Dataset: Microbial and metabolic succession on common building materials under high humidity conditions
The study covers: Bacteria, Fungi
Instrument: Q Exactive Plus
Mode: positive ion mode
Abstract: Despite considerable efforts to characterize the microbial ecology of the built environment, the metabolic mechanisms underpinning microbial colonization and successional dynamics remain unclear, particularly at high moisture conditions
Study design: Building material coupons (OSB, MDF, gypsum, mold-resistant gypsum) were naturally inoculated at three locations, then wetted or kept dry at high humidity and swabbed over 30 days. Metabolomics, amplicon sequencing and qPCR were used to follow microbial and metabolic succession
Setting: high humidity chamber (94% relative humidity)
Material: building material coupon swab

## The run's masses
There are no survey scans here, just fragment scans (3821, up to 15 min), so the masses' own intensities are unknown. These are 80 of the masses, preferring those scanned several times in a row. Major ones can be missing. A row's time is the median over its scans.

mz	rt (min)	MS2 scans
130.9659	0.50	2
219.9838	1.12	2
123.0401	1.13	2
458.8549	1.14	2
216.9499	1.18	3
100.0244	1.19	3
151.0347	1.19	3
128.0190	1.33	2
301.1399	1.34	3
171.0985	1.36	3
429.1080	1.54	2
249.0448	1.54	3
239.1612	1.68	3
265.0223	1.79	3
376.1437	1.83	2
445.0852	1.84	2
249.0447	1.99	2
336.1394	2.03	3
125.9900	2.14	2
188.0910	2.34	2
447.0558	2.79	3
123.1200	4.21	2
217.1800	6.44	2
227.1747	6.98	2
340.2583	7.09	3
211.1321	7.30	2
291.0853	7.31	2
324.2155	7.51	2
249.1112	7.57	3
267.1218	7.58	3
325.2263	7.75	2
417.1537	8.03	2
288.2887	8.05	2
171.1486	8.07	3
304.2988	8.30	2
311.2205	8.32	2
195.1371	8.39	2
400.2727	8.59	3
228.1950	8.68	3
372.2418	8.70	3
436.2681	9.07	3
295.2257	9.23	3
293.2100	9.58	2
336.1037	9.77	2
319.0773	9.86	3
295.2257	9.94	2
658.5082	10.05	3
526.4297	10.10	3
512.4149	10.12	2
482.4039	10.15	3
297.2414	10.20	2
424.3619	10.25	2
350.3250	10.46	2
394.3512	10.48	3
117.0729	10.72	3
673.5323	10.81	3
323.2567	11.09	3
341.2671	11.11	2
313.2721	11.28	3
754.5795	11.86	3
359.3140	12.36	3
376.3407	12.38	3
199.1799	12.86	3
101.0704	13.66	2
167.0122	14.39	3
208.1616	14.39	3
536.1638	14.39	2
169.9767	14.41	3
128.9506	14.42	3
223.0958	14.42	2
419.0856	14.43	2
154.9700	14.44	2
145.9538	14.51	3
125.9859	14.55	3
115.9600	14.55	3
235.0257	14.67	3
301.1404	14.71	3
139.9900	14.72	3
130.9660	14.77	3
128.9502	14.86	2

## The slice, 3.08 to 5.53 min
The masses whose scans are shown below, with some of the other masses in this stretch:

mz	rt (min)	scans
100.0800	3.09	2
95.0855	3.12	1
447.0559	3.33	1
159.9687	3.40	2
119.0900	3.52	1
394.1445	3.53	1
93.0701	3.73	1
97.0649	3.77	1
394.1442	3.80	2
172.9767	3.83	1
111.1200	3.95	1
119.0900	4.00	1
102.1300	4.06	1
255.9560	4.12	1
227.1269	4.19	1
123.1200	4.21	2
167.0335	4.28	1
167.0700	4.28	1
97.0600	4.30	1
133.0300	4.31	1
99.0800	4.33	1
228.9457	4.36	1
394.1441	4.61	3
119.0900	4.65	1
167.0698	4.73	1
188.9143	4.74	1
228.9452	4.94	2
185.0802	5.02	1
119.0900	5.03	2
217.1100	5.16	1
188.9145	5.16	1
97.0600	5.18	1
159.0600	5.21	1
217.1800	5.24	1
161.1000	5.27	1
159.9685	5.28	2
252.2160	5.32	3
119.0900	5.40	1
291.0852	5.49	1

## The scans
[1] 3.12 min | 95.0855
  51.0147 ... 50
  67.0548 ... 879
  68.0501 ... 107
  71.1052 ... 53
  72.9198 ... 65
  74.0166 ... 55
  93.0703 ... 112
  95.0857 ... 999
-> Ion formula C7H11+; adduct and structure open. Confidence 0.99.

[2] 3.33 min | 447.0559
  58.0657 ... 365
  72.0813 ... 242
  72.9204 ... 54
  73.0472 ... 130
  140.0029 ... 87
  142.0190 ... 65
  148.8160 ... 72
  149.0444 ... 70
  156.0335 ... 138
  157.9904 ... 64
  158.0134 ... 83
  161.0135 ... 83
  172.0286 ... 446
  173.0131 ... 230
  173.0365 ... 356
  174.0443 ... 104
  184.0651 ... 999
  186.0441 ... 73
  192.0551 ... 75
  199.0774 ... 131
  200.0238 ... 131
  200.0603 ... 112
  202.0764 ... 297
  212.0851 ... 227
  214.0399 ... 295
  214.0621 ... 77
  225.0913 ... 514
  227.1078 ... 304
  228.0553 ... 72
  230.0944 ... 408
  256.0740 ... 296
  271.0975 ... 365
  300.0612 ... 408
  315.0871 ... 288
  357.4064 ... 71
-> Fragments with one fitting formula: 72.0813 C4H10N+, 58.0657 C3H8N+.

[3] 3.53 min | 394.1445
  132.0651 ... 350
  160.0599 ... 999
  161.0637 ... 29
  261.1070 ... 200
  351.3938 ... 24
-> Peaks explained: 160.0599 C6H10NO4+, 132.0651 C5H10NO3+. [M+H]+ of C14H23N3O10, probably Pentetic acid, O=C(O)CN(CCN(CC(=O)O)CC(=O)O)CCN(CC(=O)O)CC(=O)O. Confidence 0.75.
Chance of each structure for C14H23N3O10 [M+H]+: 0.75 Pentetic acid, O=C(O)CN(CCN(CC(=O)O)CC(=O)O)CCN(CC(=O)O)CC(=O)O; 0.04 CC(N(CC(=O)O)CC(=O)O)N(CC(=O)O)C(C)N(CC(=O)O)CC(=O)O; 0.21 none of these

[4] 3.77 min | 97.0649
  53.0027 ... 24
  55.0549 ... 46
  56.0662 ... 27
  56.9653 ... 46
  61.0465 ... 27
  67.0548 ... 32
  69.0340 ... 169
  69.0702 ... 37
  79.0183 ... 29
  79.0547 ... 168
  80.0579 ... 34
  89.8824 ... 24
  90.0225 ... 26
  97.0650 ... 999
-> Fragments: 79.0547 C6H7+, 69.0702 C5H9+, 69.0340 C4H5O+, 55.0549 C4H7+. Ion formula C6H9O+; adduct and structure open. Confidence 1.00.

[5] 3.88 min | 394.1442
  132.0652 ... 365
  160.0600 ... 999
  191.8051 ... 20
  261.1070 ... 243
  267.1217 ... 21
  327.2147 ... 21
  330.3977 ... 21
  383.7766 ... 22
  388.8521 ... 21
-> [M+H]+ of C14H23N3O10, probably Pentetic acid, O=C(O)CN(CCN(CC(=O)O)CC(=O)O)CCN(CC(=O)O)CC(=O)O. Confidence 0.75.
Chance of each structure for C14H23N3O10 [M+H]+: 0.75 Pentetic acid, O=C(O)CN(CCN(CC(=O)O)CC(=O)O)CCN(CC(=O)O)CC(=O)O; 0.04 CC(N(CC(=O)O)CC(=O)O)N(CC(=O)O)C(C)N(CC(=O)O)CC(=O)O; 0.21 none of these

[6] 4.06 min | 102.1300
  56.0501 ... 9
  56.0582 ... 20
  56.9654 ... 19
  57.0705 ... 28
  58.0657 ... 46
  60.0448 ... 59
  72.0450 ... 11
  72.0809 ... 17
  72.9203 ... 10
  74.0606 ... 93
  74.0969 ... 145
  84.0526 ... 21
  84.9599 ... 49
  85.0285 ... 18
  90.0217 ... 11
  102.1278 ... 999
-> Fragments: 74.0969 C4H12N+, 58.0657 C3H8N+, 57.0705 C4H9+. C6H16N+; most likely C6H15N as [M+H]+. No structure assigned.

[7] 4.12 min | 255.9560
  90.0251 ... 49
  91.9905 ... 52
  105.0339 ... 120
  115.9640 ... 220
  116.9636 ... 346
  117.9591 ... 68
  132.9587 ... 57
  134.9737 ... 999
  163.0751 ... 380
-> Reads as inorganic or metal-containing ion. Confidence 0.65.

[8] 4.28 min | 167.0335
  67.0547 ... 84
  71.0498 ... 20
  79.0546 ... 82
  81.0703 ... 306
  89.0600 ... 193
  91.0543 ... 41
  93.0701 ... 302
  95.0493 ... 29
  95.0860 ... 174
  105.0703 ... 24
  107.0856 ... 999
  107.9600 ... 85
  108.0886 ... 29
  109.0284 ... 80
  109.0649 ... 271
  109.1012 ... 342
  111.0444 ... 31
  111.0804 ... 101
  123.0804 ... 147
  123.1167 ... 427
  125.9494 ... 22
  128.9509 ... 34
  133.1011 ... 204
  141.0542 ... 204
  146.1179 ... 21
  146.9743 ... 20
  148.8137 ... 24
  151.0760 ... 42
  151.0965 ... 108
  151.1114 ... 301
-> Tentative composition C8H7O4+. Some main peaks are unassigned, so the spectrum may be mixed.

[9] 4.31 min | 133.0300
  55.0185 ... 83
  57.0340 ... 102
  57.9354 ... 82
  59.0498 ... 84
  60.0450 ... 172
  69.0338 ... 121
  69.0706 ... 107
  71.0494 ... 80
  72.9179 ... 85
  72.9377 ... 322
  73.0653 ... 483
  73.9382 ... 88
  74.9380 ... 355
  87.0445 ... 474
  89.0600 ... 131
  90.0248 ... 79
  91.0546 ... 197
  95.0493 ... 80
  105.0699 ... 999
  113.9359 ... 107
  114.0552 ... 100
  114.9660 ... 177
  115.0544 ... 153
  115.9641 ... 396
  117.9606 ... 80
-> Fragments with one fitting formula: 69.0338 C4H5O+, 60.0450 C2H6NO+, 59.0498 C3H7O+, 57.0340 C3H5O+, 55.0185 C3H3O+.

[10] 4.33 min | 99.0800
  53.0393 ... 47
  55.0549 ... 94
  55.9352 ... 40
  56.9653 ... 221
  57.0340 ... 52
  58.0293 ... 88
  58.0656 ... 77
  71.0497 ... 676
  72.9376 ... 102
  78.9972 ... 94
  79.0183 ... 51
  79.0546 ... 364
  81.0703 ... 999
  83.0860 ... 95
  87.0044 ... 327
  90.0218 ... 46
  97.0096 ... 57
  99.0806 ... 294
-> Ion formula C6H11O+; adduct and structure open. Confidence 0.92.

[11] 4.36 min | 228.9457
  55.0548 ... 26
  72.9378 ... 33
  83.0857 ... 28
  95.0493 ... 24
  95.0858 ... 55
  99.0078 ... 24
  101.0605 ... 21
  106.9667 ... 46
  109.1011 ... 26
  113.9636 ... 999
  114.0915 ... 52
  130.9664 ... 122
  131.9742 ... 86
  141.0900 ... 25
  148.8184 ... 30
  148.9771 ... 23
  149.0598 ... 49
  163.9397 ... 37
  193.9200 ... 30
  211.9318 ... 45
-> Reads as inorganic or metal-containing ion. Confidence 0.80.

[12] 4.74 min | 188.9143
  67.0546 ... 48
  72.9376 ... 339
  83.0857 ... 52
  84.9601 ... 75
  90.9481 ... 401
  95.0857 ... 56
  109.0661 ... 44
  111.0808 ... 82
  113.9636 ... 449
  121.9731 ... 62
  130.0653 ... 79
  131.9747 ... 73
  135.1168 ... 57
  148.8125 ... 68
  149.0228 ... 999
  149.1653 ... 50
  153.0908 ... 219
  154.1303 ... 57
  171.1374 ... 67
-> Unknown.

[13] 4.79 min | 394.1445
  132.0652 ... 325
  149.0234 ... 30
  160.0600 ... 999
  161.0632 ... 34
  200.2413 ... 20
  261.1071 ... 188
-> [M+H]+ of C14H23N3O10, probably Pentetic acid, O=C(O)CN(CCN(CC(=O)O)CC(=O)O)CCN(CC(=O)O)CC(=O)O. Confidence 0.75. Class: Carboxylic acids and derivatives.
Chance of each structure for C14H23N3O10 [M+H]+: 0.75 Pentetic acid, O=C(O)CN(CCN(CC(=O)O)CC(=O)O)CCN(CC(=O)O)CC(=O)O; 0.04 CC(N(CC(=O)O)CC(=O)O)N(CC(=O)O)C(C)N(CC(=O)O)CC(=O)O; 0.21 none of these

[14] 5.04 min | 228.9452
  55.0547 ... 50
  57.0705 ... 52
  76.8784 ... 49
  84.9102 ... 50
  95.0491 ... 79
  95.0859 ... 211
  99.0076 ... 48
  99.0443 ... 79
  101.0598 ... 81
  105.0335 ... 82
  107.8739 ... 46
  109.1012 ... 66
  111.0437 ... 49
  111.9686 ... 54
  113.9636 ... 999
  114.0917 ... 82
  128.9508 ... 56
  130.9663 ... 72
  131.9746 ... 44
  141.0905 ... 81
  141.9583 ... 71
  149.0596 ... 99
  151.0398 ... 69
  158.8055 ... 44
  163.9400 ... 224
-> Unassigned.

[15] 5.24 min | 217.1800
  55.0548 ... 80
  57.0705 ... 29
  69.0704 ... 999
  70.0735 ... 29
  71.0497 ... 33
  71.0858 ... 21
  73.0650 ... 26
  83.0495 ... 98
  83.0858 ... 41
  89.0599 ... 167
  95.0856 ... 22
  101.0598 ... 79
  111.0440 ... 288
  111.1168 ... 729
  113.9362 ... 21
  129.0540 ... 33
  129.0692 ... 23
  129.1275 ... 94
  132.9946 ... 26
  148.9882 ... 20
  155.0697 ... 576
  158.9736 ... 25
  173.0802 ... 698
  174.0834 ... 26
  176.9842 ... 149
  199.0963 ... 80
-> C12H25O3+; most likely C12H24O3 as [M+H]+. No structure assigned. Confidence 0.78.
Chance of each structure for C12H24O3 [M+H]+: 0.28 CC(C)C(=O)OCC(C)(C)C(O)C(C)C; 0.05 (1-hydroxy-2,2,4-trimethylpentan-3-yl) 2-methylpropanoate, CC(C)C(=O)OC(C(C)C)C(C)(C)CO; 0.03 3-hydroxy-2,4,4-trimethylpentyl 2-methylpropanoate, CC(C)C(=O)OCC(C)C(O)C(C)(C)C; 0.64 none of these

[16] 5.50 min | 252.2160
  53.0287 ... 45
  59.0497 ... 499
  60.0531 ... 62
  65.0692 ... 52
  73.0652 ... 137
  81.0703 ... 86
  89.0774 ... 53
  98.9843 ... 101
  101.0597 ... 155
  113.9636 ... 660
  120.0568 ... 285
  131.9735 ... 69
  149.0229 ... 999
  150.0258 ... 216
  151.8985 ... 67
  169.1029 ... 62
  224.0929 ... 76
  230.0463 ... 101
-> Not annotated.

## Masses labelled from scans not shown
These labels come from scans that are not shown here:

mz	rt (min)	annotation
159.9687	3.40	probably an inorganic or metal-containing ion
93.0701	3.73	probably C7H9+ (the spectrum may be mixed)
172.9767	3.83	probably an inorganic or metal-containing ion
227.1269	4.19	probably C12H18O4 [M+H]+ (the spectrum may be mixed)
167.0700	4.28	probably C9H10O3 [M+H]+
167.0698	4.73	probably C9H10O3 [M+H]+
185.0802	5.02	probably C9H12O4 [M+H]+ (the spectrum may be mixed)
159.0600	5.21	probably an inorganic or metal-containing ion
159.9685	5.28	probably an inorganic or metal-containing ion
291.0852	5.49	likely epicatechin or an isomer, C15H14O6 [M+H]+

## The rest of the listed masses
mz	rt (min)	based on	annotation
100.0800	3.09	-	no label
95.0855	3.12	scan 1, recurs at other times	C7H11+ (perhaps background, or a peak's tail)
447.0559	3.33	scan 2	no label
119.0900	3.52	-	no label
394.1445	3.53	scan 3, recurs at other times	likely Pentetic acid, C14H23N3O10 [M+H]+, usually a lab contaminant (perhaps background, or a peak's tail)
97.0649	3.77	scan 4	C6H9O+
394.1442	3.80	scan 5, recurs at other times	likely Pentetic acid, C14H23N3O10 [M+H]+, usually a lab contaminant (perhaps background, or a peak's tail)
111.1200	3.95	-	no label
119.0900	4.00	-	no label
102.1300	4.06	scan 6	probably C6H15N [M+H]+
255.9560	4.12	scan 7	probably an inorganic or metal-containing ion
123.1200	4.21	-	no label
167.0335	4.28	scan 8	tentatively C8H7O4+ (the spectrum may be mixed)
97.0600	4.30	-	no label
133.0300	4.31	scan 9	no label
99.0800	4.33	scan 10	C6H11O+
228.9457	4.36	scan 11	probably an inorganic or metal-containing ion
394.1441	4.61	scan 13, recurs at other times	likely Pentetic acid, C14H23N3O10 [M+H]+, usually a lab contaminant (perhaps background, or a peak's tail)
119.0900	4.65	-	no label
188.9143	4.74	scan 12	no label
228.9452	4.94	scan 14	no label
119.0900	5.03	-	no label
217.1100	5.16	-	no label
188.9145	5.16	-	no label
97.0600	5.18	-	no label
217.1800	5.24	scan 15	probably C12H24O3 [M+H]+
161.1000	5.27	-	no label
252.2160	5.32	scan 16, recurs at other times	no label (perhaps background, or a peak's tail)
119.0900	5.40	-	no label